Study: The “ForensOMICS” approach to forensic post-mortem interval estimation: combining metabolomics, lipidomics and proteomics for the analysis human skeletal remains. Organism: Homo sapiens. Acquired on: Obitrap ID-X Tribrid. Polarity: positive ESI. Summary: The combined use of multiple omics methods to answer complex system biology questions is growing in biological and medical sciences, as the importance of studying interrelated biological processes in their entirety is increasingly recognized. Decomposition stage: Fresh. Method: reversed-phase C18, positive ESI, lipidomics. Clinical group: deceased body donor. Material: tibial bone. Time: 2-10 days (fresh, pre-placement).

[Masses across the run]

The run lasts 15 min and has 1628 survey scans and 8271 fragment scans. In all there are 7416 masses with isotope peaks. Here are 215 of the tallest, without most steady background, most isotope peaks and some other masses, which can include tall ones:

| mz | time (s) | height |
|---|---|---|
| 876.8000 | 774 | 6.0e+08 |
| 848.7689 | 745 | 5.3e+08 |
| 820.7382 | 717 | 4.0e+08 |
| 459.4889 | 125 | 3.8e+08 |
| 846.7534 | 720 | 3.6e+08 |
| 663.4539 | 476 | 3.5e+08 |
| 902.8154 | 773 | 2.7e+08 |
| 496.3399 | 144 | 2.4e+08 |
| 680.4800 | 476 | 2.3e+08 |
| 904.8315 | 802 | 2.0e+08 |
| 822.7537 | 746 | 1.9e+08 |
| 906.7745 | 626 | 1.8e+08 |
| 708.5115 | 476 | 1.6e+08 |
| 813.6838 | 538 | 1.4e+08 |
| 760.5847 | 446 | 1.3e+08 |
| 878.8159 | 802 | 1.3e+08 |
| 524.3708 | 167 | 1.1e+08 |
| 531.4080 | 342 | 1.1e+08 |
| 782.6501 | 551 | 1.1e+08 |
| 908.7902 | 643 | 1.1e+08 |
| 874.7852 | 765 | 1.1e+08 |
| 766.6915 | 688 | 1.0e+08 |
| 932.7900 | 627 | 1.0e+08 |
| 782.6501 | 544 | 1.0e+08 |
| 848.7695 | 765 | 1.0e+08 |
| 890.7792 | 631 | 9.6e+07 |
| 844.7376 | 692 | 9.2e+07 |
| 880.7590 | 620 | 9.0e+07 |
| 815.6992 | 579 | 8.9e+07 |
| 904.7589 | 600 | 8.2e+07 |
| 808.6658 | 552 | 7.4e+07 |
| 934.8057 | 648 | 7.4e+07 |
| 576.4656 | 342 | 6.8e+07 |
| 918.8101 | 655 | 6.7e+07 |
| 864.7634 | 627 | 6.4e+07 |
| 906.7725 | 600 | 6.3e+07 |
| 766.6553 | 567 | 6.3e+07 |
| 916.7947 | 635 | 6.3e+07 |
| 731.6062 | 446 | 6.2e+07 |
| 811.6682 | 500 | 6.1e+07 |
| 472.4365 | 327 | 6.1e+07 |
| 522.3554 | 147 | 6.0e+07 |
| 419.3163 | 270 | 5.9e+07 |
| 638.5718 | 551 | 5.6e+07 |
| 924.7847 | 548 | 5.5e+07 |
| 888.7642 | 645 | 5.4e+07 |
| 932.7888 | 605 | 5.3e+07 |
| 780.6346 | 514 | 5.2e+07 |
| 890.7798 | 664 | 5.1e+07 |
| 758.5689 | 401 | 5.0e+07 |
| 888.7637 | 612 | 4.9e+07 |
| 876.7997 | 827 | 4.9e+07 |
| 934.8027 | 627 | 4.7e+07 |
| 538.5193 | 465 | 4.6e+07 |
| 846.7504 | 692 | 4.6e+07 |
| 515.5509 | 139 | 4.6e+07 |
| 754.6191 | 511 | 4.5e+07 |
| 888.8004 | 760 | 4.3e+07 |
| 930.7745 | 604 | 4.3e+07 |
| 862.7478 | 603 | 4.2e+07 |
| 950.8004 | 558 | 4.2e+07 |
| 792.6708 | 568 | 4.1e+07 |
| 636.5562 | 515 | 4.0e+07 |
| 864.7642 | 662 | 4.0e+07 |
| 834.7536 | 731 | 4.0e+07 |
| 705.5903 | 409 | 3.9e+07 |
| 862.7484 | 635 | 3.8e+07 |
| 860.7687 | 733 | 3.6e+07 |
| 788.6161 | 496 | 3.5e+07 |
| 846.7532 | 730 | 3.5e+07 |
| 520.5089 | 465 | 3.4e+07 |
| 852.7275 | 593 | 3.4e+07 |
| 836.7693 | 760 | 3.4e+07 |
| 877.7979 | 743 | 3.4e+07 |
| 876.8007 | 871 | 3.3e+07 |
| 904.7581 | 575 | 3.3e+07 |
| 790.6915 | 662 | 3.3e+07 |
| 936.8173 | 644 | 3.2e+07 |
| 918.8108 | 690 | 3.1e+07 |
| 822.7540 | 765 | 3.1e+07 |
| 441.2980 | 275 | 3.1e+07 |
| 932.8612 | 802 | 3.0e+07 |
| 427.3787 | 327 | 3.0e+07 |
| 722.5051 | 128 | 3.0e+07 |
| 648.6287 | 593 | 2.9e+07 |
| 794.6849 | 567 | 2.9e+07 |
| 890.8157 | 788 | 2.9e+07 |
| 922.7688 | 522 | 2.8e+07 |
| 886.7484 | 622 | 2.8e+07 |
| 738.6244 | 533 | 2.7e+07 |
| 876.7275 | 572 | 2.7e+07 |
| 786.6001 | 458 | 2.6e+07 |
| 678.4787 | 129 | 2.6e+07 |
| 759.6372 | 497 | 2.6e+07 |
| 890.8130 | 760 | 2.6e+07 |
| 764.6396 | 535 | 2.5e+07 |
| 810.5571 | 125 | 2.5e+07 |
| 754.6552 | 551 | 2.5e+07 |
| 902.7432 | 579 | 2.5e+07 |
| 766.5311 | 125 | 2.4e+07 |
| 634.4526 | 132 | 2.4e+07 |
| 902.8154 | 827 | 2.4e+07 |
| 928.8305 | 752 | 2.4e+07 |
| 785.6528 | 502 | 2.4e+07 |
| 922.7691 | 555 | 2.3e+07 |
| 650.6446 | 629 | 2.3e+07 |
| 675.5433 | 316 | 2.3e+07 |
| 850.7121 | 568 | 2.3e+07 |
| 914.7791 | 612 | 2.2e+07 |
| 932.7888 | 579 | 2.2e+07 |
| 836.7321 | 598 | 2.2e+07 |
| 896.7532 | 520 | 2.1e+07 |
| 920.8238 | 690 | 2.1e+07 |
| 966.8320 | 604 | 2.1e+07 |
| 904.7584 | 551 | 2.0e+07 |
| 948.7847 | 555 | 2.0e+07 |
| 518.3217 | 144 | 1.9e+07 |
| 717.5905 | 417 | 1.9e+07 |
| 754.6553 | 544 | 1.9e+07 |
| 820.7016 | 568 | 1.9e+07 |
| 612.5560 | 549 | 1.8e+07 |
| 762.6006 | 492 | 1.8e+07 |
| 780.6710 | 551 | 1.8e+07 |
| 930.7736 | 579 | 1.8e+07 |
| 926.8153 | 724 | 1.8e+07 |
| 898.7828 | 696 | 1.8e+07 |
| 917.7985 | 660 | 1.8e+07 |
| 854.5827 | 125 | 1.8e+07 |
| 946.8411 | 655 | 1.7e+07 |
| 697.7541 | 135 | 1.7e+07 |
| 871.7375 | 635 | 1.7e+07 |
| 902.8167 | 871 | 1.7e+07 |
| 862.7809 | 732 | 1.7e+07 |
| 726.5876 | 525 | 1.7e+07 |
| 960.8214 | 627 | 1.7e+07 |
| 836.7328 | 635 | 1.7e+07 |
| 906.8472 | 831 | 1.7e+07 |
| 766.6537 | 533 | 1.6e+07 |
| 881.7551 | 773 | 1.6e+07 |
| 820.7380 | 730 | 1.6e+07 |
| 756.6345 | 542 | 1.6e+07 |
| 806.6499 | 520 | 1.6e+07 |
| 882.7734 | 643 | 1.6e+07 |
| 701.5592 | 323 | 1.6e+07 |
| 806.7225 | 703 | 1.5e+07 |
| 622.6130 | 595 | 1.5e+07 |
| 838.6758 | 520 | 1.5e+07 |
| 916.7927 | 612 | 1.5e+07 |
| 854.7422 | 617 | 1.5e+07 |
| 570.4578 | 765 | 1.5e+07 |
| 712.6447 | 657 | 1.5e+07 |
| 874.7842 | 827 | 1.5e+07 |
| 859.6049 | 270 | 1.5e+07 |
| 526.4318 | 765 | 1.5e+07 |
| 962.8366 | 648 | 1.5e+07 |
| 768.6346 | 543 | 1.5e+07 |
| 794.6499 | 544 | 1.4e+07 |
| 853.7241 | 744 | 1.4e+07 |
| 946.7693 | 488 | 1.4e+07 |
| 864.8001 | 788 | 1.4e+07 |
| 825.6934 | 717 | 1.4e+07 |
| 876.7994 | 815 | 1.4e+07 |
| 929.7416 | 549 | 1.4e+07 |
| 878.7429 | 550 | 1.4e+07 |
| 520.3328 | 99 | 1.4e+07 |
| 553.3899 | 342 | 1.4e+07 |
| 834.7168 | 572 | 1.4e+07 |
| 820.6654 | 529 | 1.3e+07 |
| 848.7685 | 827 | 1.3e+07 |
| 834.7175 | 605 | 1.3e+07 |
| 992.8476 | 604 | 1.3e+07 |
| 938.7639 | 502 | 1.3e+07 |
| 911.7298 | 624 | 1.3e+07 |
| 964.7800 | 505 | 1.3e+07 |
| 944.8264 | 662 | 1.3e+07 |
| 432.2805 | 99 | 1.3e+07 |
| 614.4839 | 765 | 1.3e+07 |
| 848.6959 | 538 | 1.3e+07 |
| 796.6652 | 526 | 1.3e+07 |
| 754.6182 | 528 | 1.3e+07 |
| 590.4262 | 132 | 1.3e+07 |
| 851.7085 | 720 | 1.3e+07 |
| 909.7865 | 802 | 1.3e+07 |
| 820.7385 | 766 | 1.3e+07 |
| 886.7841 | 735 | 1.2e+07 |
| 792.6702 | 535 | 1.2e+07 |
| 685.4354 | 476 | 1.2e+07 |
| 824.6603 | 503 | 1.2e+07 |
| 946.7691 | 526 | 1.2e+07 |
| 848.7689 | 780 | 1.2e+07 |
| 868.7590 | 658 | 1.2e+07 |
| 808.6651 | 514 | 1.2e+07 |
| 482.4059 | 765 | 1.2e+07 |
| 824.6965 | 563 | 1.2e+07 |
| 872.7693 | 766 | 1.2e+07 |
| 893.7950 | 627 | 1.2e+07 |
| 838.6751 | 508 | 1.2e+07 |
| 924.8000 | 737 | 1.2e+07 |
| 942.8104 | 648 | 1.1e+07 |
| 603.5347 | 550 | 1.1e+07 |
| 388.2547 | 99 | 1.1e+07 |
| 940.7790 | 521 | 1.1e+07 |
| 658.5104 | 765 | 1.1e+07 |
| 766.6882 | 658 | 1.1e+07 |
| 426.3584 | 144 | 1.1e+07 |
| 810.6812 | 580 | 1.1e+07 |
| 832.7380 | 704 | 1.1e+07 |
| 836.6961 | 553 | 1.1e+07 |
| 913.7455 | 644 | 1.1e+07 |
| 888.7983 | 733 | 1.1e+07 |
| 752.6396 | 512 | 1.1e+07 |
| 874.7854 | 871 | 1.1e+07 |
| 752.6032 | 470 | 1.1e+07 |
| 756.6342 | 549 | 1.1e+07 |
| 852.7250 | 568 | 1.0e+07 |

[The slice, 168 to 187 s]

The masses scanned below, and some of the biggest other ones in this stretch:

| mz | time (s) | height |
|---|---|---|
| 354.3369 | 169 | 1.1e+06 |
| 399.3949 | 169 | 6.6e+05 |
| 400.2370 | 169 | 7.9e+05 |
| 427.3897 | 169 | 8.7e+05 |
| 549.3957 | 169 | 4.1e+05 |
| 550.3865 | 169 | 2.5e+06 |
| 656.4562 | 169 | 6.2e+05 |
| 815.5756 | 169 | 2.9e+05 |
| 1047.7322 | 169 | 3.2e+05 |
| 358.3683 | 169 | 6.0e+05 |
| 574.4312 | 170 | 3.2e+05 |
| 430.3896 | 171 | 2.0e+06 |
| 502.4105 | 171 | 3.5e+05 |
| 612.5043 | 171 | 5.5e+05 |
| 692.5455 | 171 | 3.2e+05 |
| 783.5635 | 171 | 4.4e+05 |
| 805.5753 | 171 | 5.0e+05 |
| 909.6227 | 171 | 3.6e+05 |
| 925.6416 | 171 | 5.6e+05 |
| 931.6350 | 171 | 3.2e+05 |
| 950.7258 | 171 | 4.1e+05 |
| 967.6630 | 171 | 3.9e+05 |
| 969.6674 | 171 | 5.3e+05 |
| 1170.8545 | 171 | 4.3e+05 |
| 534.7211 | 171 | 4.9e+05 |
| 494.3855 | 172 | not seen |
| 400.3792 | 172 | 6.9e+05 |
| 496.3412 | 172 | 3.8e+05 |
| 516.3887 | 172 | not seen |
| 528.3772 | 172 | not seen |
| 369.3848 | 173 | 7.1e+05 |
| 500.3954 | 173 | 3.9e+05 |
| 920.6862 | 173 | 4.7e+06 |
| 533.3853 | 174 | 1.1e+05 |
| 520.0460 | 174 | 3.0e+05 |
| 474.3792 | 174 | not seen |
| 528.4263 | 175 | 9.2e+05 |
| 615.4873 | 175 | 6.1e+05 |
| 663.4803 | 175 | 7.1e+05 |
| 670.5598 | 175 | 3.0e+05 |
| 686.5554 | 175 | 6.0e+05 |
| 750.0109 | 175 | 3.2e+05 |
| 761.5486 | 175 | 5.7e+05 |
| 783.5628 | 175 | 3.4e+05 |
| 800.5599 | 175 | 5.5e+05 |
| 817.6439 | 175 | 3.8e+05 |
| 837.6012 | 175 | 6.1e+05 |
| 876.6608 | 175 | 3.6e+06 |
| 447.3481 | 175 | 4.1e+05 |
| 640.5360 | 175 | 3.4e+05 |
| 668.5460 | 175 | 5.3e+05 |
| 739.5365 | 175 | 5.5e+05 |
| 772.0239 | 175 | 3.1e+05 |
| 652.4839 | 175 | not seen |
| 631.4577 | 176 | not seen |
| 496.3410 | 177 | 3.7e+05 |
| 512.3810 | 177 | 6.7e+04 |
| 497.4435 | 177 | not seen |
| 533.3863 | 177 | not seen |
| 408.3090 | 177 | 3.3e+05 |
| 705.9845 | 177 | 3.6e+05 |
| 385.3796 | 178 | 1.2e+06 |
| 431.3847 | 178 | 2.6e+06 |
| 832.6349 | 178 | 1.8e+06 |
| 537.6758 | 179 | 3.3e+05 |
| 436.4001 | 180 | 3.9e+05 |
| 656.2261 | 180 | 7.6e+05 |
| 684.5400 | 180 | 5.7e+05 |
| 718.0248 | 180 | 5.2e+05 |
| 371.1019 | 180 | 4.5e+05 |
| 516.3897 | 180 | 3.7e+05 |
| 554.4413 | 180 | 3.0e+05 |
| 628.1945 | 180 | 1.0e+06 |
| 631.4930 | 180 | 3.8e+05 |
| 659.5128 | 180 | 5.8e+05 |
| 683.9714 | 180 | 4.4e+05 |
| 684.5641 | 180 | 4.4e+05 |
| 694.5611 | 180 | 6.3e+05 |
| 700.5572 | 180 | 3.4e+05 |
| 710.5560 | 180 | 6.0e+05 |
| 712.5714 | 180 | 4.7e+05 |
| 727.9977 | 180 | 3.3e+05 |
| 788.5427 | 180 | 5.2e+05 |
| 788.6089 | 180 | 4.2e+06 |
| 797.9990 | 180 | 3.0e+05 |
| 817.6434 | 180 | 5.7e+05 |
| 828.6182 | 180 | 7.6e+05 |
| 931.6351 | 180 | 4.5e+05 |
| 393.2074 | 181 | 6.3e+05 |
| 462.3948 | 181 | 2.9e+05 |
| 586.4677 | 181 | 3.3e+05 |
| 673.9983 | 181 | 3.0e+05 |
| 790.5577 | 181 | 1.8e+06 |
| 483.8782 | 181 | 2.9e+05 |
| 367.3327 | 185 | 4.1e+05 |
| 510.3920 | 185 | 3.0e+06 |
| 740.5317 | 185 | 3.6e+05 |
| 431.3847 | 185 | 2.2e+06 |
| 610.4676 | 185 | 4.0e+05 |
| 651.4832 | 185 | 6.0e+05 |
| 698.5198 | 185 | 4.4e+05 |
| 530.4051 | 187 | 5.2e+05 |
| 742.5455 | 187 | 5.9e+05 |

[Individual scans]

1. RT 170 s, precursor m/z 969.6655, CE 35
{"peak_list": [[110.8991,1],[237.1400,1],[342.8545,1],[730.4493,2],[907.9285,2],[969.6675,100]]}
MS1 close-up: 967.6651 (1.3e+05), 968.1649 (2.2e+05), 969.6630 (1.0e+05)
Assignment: The ion is C48H98NaO17+. This ion alone may not settle the call.

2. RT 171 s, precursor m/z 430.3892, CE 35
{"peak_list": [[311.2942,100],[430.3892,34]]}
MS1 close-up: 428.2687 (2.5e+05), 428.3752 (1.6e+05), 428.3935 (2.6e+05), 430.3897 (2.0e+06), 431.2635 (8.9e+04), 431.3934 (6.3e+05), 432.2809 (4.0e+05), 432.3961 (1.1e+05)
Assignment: The ion is C25H52NO4+. (p = 0.93). Likely class: Fatty Acyls.
Possible structures for C25H52NO4 [M]+ (probability):
  bis(2-hydroxyethyl)-methyl-(2-octadecanoyloxyethyl)azanium, CCCCCCCCCCCCCCCCCC(=O)OCC[N+](C)(CCO)CCO, p=36%
  none of these, p=64%
Peaks:
  311.2942 = C20H39O2+
  430.3892 = precursor

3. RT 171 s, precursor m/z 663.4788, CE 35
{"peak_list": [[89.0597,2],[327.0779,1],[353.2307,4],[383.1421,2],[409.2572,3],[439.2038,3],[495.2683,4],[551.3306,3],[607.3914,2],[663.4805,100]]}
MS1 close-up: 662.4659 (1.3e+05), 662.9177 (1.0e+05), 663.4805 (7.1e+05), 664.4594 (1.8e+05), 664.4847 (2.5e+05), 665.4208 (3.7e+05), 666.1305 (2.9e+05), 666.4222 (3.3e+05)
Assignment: Best ion formula, uncertain: C37H68NaO8+. The call may need more than this one scan.

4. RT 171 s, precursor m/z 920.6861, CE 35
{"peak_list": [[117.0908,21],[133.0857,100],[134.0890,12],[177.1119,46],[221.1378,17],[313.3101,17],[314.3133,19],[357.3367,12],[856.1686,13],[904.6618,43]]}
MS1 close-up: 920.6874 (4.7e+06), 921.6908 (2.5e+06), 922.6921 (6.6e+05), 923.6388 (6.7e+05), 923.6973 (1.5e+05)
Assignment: [M+NH4]+ of C46H94O16; a weak lead is CCCCCCCCCCCCCCCCOCCOCCOCCOCCOCCOCCOCCOCCOCCOCCOCCOCCOCCOCCOCCO or something close to it. (p = 0.52).
Peaks:
  117.0908 = C6H13O2+
  221.1378 = C10H21O5+
  313.3101 = C20H41O2+
  357.3367 = C22H45O3+

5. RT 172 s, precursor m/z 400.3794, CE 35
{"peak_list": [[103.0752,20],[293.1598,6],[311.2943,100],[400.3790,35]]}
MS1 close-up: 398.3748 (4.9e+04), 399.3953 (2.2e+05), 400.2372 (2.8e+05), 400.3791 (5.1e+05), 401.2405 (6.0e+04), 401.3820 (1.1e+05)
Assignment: [M]+ of C24H50NO3; a weak lead is 2-hydroxyethyl-dimethyl-(2-octadecanoyloxyethyl)azanium, CCCCCCCCCCCCCCCCCC(=O)OCC[N+](C)(C)CCO or something close to it. (p = 0.51).
Possible structures for C24H50NO3 [M]+ (probability):
  2-hydroxyethyl-dimethyl-(2-octadecanoyloxyethyl)azanium, CCCCCCCCCCCCCCCCCC(=O)OCC[N+](C)(C)CCO, p=40%
  none of these, p=60%
Peaks:
  103.0752 = C5H11O2+
  311.2943 = C20H39O2+
  400.3790 = precursor

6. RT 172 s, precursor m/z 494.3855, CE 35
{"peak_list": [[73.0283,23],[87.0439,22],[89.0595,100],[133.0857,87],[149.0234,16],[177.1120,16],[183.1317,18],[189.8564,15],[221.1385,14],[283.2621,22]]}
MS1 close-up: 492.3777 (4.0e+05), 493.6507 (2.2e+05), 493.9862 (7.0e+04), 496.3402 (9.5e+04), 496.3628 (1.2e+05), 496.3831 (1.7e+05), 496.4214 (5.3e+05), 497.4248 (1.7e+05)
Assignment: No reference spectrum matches. No formula scored well. Fragments with one fitting formula: 89.0595 C4H9O2+, 87.0439 C4H7O2+, 73.0283 C3H5O2+.

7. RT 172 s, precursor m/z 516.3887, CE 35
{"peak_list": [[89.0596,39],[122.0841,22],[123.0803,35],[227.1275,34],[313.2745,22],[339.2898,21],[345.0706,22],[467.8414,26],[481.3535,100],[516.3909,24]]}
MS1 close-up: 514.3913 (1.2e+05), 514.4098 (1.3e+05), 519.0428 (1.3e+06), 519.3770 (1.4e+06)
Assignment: Best ion formula, uncertain: C28H54NO7+. A better scan would help confirm this.

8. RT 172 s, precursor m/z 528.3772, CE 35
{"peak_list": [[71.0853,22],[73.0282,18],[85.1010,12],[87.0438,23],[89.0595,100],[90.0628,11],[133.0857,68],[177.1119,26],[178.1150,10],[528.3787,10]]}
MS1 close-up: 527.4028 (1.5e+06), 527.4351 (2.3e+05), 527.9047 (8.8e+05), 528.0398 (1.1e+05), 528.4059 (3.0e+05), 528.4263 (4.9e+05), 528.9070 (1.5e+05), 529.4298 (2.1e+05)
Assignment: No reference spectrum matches. No formula scored well. Fragments with one fitting formula: 89.0595 C4H9O2+, 87.0438 C4H7O2+, 85.1010 C6H13+, 73.0282 C3H5O2+, 71.0853 C5H11+.

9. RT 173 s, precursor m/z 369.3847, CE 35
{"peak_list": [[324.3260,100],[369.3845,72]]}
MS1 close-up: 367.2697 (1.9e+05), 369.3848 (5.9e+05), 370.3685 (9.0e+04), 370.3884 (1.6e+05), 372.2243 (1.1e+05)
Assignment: [M+H]+ of C23H48N2O; probably Stearamidopropyl dimethylamine, CCCCCCCCCCCCCCCCCC(=O)NCCCN(C)C or a near isomer. (p = 0.81). Likely class: Fatty Acyls.
Peaks:
  324.3260 = C21H42NO+
  369.3845 = precursor

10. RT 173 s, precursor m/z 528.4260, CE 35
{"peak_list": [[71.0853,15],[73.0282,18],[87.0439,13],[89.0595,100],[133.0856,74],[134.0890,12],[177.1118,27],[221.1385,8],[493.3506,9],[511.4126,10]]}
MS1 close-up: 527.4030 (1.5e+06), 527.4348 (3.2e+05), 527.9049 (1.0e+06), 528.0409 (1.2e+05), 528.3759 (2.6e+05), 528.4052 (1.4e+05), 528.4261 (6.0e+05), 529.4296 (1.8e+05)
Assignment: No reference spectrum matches. Candidate ion formulas, none certain: C30H58NO6+ 0.68. If C30H58NO6+: assigned ions: 87.0439 C4H7O2+, 73.0282 C3H5O2+, 71.0853 C5H11+. The spectrum may be mixed.

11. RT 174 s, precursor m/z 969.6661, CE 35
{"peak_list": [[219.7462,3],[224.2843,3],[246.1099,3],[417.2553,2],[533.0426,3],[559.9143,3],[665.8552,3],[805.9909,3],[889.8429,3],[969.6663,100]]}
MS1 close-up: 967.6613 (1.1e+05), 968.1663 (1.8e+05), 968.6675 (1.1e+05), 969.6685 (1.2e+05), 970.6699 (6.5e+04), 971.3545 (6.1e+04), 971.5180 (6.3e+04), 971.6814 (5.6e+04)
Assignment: Best ion formula, uncertain: C48H98NaO17+. This ion alone may not settle the call.

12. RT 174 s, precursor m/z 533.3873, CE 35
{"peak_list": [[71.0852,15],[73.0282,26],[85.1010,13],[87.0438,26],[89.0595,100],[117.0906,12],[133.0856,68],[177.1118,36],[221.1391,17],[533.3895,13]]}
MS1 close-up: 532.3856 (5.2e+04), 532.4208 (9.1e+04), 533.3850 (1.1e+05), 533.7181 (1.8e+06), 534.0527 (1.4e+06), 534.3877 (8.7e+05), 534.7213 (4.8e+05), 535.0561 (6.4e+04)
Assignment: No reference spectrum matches. No formula scored well. Fragments with one fitting formula: 117.0906 C6H13O2+, 89.0595 C4H9O2+, 87.0438 C4H7O2+, 85.1010 C6H13+, 73.0282 C3H5O2+, 71.0852 C5H11+. The spectrum may be mixed.

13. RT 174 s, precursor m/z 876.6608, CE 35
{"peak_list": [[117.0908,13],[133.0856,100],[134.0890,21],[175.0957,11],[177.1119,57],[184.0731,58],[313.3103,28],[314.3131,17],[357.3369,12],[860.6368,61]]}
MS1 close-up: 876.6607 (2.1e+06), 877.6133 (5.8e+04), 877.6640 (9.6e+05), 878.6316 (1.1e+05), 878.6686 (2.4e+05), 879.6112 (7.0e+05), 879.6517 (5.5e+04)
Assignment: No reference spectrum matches. No formula scored well. Fragments with one fitting formula: 117.0908 C6H13O2+.

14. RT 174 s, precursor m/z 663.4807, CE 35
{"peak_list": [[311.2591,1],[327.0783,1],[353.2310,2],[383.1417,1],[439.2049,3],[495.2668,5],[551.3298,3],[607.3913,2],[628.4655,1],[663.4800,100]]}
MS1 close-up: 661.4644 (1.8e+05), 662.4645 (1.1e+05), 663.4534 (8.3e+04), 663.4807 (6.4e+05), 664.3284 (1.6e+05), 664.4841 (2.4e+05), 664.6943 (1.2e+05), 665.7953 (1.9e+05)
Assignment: Best ion formula, uncertain: C37H68NaO8+. The call may need more than this one scan.

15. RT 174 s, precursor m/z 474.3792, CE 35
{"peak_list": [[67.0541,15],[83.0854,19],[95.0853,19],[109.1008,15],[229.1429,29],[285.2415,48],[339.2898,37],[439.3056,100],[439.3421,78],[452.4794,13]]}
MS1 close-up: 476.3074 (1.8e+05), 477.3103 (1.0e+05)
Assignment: Best ion formula, uncertain: C26H52NO6+. (p = 0.74).
Peaks:
  67.0541 = C5H7+
  83.0854 = C6H11+
  95.0853 = C7H11+
  109.1008 = C8H13+
  229.1429 = C12H21O4+
  285.2415 = C17H33O3+
  339.2898 = C21H39O3+
  439.3421 = C26H47O5+

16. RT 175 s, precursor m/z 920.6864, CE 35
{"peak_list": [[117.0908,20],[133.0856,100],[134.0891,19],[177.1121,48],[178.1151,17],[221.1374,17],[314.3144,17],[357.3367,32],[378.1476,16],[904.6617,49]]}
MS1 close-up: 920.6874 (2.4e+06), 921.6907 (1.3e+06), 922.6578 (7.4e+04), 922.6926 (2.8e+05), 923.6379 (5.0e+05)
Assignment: [M+NH4]+ of C46H94O16; a weak lead is CCCCCCCCCCCCCCCCOCCOCCOCCOCCOCCOCCOCCOCCOCCOCCOCCOCCOCCOCCOCCO or something close to it. (p = 0.51).
Peaks:
  117.0908 = C6H13O2+
  221.1374 = C10H21O5+
  357.3367 = C22H45O3+

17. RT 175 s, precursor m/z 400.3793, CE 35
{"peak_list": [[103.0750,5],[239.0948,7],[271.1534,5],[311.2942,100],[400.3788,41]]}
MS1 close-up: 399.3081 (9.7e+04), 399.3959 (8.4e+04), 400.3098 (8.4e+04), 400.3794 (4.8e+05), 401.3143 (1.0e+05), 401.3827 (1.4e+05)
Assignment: [M]+ of C24H50NO3; a weak lead is 2-hydroxyethyl-dimethyl-(2-octadecanoyloxyethyl)azanium, CCCCCCCCCCCCCCCCCC(=O)OCC[N+](C)(C)CCO or something close to it. (p = 0.51).
Possible structures for C24H50NO3 [M]+ (probability):
  2-hydroxyethyl-dimethyl-(2-octadecanoyloxyethyl)azanium, CCCCCCCCCCCCCCCCCC(=O)OCC[N+](C)(C)CCO, p=40%
  none of these, p=60%
Peaks:
  103.0750 = C5H11O2+
  311.2942 = C20H39O2+
  400.3788 = precursor

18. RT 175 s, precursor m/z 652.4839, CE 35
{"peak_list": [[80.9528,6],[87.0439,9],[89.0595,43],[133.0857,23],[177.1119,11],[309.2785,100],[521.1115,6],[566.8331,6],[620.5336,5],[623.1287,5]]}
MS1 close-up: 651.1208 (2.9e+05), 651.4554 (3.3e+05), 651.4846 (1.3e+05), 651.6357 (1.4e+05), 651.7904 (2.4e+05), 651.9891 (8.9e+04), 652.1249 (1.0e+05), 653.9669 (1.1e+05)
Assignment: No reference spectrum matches. No formula scored well. Fragments with one fitting formula: 89.0595 C4H9O2+, 87.0439 C4H7O2+.

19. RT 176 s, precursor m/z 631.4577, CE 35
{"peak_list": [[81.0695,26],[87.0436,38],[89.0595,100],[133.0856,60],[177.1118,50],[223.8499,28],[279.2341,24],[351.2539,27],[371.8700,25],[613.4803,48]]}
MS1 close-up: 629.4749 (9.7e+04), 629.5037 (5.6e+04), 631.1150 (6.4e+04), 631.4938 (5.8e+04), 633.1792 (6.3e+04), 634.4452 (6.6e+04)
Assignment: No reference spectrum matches. No formula scored well. Fragments with one fitting formula: 89.0595 C4H9O2+, 87.0436 C4H7O2+, 81.0695 C6H9+.

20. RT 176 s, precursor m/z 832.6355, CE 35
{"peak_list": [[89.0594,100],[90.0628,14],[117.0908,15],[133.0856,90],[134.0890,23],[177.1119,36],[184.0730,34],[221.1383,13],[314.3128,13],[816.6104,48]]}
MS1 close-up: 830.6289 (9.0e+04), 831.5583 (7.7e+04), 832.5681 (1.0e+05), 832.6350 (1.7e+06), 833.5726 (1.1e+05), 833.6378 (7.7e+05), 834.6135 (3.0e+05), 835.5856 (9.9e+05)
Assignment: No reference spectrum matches. No formula scored well. Fragments with one fitting formula: 117.0908 C6H13O2+, 89.0594 C4H9O2+.

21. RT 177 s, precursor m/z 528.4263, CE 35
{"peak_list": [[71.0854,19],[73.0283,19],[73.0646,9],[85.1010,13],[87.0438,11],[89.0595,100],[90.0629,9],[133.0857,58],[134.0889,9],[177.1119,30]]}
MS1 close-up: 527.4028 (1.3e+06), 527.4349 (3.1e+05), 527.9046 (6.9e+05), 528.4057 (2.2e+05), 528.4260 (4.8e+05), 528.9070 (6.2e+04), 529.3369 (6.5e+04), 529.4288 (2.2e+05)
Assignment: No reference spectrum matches. Candidate ion formulas, none certain: C30H58NO6+ 0.57. If C30H58NO6+: assigned product ions: 87.0438 C4H7O2+, 85.1010 C6H13+, 73.0646 C4H9O+, 73.0283 C3H5O2+, 71.0854 C5H11+. The spectrum may be mixed.

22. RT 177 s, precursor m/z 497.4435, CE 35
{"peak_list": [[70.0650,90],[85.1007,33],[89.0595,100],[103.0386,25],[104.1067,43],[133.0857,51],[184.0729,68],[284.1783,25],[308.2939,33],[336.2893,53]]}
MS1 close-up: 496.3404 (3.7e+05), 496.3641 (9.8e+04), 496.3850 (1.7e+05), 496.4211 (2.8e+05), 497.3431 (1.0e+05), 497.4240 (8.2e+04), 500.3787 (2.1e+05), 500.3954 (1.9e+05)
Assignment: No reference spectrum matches. No formula scored well. Fragments with one fitting formula: 104.1067 C5H14NO+, 103.0386 C4H7O3+, 89.0595 C4H9O2+, 85.1007 C6H13+, 70.0650 C4H8N+.

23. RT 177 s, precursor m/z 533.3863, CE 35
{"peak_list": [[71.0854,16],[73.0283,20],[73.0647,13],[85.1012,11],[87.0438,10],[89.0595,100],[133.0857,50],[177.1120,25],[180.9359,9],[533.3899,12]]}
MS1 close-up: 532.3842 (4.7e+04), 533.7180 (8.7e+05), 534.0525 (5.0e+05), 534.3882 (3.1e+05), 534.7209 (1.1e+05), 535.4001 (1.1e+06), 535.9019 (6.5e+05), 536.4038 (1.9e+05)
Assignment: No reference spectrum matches. Candidate ion formulas, none certain: C29H57O6S+ 0.52. Top candidate: [M+H]+ of C29H56O6S. If C29H57O6S+: fragments: 87.0438 C4H7O2+, 85.1012 C6H13+, 73.0647 C4H9O+, 73.0283 C3H5O2+, 71.0854 C5H11+.

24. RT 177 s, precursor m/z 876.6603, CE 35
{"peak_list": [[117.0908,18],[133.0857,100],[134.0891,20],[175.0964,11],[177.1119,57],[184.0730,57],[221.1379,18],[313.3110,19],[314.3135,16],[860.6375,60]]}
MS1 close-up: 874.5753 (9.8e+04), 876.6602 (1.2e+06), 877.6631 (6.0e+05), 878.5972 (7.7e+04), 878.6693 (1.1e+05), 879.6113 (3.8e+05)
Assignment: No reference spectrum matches. No formula scored well. Fragments with one fitting formula: 117.0908 C6H13O2+.

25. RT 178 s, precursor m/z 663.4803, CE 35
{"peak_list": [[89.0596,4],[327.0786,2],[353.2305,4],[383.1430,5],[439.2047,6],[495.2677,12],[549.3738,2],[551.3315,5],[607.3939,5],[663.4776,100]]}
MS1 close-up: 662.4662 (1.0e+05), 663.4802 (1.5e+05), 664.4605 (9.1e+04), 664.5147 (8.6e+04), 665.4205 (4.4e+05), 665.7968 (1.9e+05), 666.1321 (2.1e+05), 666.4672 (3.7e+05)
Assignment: Best ion formula, uncertain: C37H68NaO8+. The call may need more than this one scan.

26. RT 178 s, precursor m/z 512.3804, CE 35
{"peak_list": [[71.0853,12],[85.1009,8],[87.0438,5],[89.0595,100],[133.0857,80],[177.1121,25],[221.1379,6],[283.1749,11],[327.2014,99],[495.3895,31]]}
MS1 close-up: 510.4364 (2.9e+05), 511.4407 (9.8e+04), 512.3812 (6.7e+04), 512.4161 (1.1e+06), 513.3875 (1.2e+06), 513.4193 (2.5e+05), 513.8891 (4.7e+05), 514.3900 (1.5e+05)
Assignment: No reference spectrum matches. No formula scored well. Fragments with one fitting formula: 89.0595 C4H9O2+, 87.0438 C4H7O2+, 85.1009 C6H13+, 71.0853 C5H11+. The spectrum may be mixed.

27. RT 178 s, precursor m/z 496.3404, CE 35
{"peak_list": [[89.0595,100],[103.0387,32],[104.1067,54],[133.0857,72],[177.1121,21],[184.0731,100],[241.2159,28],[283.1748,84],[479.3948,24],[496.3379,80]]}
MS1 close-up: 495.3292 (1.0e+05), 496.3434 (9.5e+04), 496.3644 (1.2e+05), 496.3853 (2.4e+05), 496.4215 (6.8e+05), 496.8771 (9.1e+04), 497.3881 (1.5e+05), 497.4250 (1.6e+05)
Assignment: The ion is C24H51NO7P+. (p = 0.98). Likely class: Glycerophospholipids.
Peaks:
  103.0387 = C4H7O3+
  104.1067 = C5H14NO+
  184.0731 = C5H15NO4P+
  241.2159 = C15H29O2+
  496.3379 = precursor

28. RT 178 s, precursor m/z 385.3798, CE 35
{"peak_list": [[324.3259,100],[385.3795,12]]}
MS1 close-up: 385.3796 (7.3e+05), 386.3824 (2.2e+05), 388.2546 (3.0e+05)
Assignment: [M+H]+ of C23H48N2O2; a weak lead is N,N-dimethyl-3-(octadecanoylamino)propan-1-amine oxide, CCCCCCCCCCCCCCCCCC(=O)NCCC[N+](C)(C)[O-] or something close to it. A better scan would help confirm this. (p = 0.50).
Peaks:
  324.3259 = C21H42NO+
  385.3795 = precursor

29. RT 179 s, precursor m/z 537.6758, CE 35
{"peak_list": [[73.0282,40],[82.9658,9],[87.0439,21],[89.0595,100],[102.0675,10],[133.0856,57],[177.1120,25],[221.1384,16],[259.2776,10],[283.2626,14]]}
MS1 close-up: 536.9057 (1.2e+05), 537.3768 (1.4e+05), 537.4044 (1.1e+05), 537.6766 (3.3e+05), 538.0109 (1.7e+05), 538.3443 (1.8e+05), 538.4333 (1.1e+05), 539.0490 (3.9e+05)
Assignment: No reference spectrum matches. No formula scored well. Fragments with one fitting formula: 89.0595 C4H9O2+, 87.0439 C4H7O2+, 73.0282 C3H5O2+. The spectrum may be mixed.

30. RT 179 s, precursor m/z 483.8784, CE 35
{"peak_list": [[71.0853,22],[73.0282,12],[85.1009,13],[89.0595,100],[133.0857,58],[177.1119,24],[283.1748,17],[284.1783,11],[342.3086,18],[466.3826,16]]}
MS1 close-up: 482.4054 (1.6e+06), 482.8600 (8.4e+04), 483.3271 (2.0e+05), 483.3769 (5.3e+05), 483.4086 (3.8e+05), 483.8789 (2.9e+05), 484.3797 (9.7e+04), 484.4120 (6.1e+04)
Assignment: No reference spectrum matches. No formula scored well. Fragments with one fitting formula: 89.0595 C4H9O2+, 85.1009 C6H13+, 73.0282 C3H5O2+, 71.0853 C5H11+. The spectrum may be mixed.

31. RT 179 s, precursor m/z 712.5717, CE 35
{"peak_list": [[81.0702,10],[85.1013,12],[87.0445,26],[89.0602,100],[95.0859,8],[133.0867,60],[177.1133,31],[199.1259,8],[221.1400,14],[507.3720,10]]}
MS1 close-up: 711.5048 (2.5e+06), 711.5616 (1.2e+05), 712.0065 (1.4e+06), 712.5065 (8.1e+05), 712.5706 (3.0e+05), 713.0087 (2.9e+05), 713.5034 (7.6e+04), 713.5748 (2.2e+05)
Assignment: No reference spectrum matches. No formula scored well. Fragments with one fitting formula: 95.0859 C7H11+, 89.0602 C4H9O2+, 87.0445 C4H7O2+, 85.1013 C6H13+, 81.0702 C6H9+. The spectrum may be mixed.

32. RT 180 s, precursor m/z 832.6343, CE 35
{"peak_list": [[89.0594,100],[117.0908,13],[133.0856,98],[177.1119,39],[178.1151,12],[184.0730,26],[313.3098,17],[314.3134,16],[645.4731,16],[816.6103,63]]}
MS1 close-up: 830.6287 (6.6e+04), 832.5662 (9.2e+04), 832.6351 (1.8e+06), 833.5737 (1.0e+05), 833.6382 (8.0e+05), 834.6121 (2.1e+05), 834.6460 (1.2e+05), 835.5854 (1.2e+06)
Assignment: [M+NH4]+ of C42H86O14; a weak lead is CCCCCCCCCCCCCCCCOCCOCCOCCOCCOCCOCCOCCOCCOCCOCCOCCOCCOCCO or something close to it. (p = 0.54). Likely class: Organooxygen compounds.
Peaks:
  89.0594 = C4H9O2+
  117.0908 = C6H13O2+
  313.3098 = C20H41O2+

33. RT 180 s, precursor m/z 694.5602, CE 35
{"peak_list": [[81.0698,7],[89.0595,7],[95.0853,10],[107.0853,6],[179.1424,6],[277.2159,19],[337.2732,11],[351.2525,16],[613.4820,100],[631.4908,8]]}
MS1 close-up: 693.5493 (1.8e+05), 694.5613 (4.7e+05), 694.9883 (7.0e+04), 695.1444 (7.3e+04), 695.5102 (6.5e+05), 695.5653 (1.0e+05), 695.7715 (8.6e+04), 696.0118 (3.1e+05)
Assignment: Best ion formula, uncertain: C41H76NO7+. (p = 0.62).
Peaks:
  81.0698 = C6H9+
  95.0853 = C7H11+
  107.0853 = C8H11+
  179.1424 = C12H19O+
  277.2159 = C18H29O2+
  337.2732 = C21H37O3+
  351.2525 = C21H35O4+
  613.4820 = C39H65O5+
  631.4908 = C39H67O6+

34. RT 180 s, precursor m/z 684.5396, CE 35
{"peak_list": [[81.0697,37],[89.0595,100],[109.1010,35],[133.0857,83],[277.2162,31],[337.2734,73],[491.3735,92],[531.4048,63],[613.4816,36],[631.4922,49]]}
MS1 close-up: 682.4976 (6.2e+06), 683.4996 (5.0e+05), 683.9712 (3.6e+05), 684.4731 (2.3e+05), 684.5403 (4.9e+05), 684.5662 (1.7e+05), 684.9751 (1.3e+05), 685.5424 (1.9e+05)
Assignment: Best ion formula, uncertain: C39H74NO8+. (p = 0.65) The spectrum may be mixed.
Peaks:
  81.0697 = C6H9+
  109.1010 = C8H13+
  277.2162 = C18H29O2+
  337.2734 = C21H37O3+
  613.4816 = C39H65O5+
  631.4922 = C39H67O6+

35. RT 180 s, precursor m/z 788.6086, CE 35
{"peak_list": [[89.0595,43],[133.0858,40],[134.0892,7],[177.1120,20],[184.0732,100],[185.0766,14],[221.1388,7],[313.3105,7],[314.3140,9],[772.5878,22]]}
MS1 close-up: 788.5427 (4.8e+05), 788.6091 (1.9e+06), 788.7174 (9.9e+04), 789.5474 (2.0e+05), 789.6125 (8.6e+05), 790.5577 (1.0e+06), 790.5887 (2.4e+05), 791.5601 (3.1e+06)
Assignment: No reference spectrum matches. No formula scored well. Fragments with one fitting formula: 89.0595 C4H9O2+.

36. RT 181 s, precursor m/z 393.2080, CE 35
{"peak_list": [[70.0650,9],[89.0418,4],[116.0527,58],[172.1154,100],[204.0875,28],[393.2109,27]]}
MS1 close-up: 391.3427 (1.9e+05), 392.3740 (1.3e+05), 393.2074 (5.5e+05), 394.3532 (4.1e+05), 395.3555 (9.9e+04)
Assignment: Ion C18H37N2OS3+, likely [M+H]+ of C18H36N2OS3; structure open. (p = 0.75).
Possible structures for C18H36N2OS3 [M+H]+ (probability):
  CCCCN(CCCC)C(=O)SSC(=S)N(CCCC)CCCC (in silico), p=10%
  CCCCN(CCCC)C(=S)S(=O)C(=S)N(CCCC)CCCC (in silico), p=5%
  none of these, p=85%
Peaks:
  70.0650 = C4H8N+
  89.0418 = C4H9S+
  116.0527 = C5H10NS+
  172.1154 = C9H18NS+
  204.0875 = C9H18NS2+

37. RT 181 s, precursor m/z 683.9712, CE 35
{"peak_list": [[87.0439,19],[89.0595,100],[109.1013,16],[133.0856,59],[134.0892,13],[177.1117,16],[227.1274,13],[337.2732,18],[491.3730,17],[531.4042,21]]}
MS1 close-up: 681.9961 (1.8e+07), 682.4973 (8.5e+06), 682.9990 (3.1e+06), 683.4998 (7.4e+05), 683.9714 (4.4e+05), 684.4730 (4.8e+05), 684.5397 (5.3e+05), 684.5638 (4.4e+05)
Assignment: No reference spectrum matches. No formula scored well. Fragments with one fitting formula: 109.1013 C8H13+, 89.0595 C4H9O2+, 87.0439 C4H7O2+. The spectrum may be mixed.

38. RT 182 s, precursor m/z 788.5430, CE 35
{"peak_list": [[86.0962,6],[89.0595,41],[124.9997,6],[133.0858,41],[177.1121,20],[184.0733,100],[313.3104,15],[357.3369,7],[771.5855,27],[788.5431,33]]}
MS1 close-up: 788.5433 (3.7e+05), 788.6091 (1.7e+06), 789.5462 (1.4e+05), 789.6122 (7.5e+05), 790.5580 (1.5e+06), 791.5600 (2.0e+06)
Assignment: Probably PS 36:2, C42H78NO10P, as [M+H]+. A better scan would help confirm this. (p = 0.79) The spectrum may be mixed.
Peaks:
  86.0962 = C5H12N+
  124.9997 = C2H6O4P+
  184.0733 = C5H15NO4P+
  313.3104 = C20H41O2+
  357.3369 = C22H45O3+
  788.5431 = precursor

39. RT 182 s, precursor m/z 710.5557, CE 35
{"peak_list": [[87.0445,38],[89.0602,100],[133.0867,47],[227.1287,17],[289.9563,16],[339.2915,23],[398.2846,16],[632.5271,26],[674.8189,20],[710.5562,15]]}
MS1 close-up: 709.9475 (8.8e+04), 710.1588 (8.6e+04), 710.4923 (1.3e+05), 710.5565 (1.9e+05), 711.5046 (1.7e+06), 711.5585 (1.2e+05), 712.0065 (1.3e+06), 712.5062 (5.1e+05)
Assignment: Best ion formula, uncertain: C41H76NO8+. The spectrum may be mixed.

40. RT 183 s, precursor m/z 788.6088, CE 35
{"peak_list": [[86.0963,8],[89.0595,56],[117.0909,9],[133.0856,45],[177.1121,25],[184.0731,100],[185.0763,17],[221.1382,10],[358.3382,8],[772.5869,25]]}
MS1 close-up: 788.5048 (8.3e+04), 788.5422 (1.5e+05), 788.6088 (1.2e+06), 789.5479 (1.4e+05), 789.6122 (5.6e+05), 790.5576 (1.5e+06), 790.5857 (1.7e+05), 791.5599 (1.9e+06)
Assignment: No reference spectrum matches. No formula scored well. Fragments with one fitting formula: 117.0909 C6H13O2+, 89.0595 C4H9O2+, 86.0963 C5H12N+.

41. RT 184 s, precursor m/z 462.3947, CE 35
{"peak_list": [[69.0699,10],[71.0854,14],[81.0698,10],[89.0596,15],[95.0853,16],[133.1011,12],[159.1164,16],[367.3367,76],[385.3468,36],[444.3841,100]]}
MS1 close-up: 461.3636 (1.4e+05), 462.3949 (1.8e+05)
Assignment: Ion C29H52NO3+, likely [M+H]+ of C29H51NO3; structure open. (p = 0.87). Likely class: Steroids and steroid derivatives.
Possible structures for C29H51NO3 [M+H]+ (probability):
  CC(=O)NC1CC2C3CCC(C(C)CCCC(C)C)C3(C)CCC2C2(C)CCC(O)CC12O, p=49%
  CC(=O)OC1CCC2(C)C3CCC4(C)C(C(C)CCCC(C)C)CCC4C3CC(O)C2(N)C1, p=5%
  CC(=O)OC1CCC2(C)C(C1)C(O)C(N)C1C3CCC(C(C)CCCC(C)C)C3(C)CCC12, p=3%
  none of these, p=43%
Peaks:
  69.0699 = C5H9+
  71.0854 = C5H11+
  81.0698 = C6H9+
  95.0853 = C7H11+
  159.1164 = C12H15+
  367.3367 = C27H43+
  385.3468 = C27H45O+
  444.3841 = C29H50NO2+

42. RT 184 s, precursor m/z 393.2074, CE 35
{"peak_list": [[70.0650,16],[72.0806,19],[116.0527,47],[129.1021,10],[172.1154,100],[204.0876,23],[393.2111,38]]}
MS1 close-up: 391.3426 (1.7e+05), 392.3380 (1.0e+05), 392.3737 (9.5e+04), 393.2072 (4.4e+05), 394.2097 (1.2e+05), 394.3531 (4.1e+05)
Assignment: Ion C18H37N2OS3+, likely [M+H]+ of C18H36N2OS3; structure open. (p = 0.74).
Possible structures for C18H36N2OS3 [M+H]+ (probability):
  CCCCN(CCCC)C(=O)SSC(=S)N(CCCC)CCCC (in silico), p=10%
  CCCCN(CCCC)C(=S)S(=O)C(=S)N(CCCC)CCCC (in silico), p=5%
  none of these, p=85%
Peaks:
  70.0650 = C4H8N+
  72.0806 = C4H10N+
  116.0527 = C5H10NS+
  129.1021 = C6H13N2O+
  172.1154 = C9H18NS+
  204.0876 = C9H18NS2+

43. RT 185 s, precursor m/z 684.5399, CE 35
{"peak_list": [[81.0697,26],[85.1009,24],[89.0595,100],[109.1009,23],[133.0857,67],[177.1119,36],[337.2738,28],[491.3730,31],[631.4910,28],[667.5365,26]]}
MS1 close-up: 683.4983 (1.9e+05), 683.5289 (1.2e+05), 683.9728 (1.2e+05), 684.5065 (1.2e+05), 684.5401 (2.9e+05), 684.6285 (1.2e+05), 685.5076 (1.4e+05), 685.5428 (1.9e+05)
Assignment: Best ion formula, uncertain: C39H74NO8+. (p = 0.60) The spectrum may be mixed.
Peaks:
  81.0697 = C6H9+
  85.1009 = C6H13+
  109.1009 = C8H13+
  337.2738 = C21H37O3+
  631.4910 = C39H67O6+
  667.5365 = C39H73NO7+•

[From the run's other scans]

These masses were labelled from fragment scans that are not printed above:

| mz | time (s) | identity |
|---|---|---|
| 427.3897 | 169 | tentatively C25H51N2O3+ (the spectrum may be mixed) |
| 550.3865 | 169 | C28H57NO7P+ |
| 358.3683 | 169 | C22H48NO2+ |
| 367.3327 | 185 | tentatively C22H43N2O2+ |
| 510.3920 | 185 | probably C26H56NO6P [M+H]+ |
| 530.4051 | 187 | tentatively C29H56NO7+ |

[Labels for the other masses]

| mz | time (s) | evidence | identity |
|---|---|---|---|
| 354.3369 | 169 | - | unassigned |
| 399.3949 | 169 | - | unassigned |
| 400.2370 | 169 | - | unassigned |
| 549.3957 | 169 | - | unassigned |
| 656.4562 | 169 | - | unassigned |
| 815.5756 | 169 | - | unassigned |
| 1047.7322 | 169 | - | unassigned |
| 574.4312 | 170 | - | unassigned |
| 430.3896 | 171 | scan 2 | C25H52NO4+ |
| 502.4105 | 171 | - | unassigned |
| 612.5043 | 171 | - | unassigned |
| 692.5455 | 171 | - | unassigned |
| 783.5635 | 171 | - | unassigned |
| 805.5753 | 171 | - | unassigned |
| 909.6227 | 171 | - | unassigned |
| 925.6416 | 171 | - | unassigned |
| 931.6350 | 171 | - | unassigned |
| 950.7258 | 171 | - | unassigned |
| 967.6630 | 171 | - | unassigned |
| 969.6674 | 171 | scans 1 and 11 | probably C48H98NaO17+ |
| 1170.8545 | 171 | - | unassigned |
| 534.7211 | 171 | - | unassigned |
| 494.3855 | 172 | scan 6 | unassigned |
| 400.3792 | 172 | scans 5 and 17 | tentatively 2-hydroxyethyl-dimethyl-(2-octadecanoyloxyethyl)azanium or an isomer, C24H50NO3 [M]+, usually a lab contaminant |
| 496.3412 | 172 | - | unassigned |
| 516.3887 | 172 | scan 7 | tentatively C28H54NO7+ (not in the survey scan, so doubtful) |
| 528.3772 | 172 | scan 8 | unassigned |
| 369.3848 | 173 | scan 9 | likely Stearamidopropyl dimethylamine or an isomer, C23H48N2O [M+H]+, usually a lab contaminant |
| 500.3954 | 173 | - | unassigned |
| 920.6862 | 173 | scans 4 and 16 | tentatively CCCCCCCCCCCCCCCCOCCOCCOCCOCCOCCOCCOCCOCCOCCOCCOCCOCCOCCOCCOCCO or an isomer, C46H94O16 [M+NH4]+, usually a lab contaminant |
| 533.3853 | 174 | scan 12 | unassigned |
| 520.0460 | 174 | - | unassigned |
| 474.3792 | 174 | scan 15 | tentatively C26H52NO6+ (not in the survey scan, so doubtful) |
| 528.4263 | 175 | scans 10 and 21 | unassigned |
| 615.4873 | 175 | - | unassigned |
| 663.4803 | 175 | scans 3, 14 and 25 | tentatively C37H68NaO8+ |
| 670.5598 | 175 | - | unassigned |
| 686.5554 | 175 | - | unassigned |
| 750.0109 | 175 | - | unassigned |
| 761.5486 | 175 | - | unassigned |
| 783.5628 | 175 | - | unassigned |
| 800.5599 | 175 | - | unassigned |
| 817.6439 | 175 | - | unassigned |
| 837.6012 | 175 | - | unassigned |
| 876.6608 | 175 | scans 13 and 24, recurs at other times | unassigned (perhaps background, or a peak's tail) |
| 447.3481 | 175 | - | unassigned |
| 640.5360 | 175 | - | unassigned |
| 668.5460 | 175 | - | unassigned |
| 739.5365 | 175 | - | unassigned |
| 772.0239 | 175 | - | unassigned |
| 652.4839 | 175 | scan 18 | unassigned |
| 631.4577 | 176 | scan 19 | unassigned |
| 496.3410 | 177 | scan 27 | C24H51NO7P+ |
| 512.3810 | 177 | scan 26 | unassigned |
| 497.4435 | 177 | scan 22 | unassigned |
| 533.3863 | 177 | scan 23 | unassigned |
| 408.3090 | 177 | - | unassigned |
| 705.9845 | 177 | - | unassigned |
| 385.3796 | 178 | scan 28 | tentatively N,N-dimethyl-3-(octadecanoylamino)propan-1-amine oxide or an isomer, C23H48N2O2 [M+H]+, usually a lab contaminant |
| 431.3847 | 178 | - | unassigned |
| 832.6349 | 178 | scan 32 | tentatively CCCCCCCCCCCCCCCCOCCOCCOCCOCCOCCOCCOCCOCCOCCOCCOCCOCCOCCO or an isomer, C42H86O14 [M+NH4]+, usually a lab contaminant |
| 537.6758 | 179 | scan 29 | unassigned |
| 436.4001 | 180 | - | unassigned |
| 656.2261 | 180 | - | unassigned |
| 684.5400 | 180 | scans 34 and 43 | tentatively C39H74NO8+ (the spectrum may be mixed) |
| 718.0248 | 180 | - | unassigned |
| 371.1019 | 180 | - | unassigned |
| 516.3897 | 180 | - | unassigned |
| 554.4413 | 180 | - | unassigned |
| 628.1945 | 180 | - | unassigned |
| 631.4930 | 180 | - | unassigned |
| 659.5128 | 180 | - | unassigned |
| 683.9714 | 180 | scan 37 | unassigned |
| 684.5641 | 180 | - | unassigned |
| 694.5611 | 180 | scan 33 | tentatively C41H76NO7+ |
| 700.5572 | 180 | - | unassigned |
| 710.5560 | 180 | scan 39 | tentatively C41H76NO8+ (the spectrum may be mixed) |
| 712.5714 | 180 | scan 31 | unassigned |
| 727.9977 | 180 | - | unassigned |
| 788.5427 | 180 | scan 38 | likely PS 36:2, C42H78NO10P [M+H]+ (the spectrum may be mixed) |
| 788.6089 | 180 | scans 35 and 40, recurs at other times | unassigned (perhaps background, or a peak's tail) |
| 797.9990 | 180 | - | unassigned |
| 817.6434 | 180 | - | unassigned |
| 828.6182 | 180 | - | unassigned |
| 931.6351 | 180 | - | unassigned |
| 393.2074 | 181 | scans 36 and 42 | probably C18H36N2OS3 [M+H]+ |
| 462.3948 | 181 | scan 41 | probably C29H51NO3 [M+H]+ |
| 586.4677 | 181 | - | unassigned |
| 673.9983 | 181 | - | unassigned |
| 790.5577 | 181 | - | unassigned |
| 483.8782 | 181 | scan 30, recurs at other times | unassigned (perhaps background, or a peak's tail) |
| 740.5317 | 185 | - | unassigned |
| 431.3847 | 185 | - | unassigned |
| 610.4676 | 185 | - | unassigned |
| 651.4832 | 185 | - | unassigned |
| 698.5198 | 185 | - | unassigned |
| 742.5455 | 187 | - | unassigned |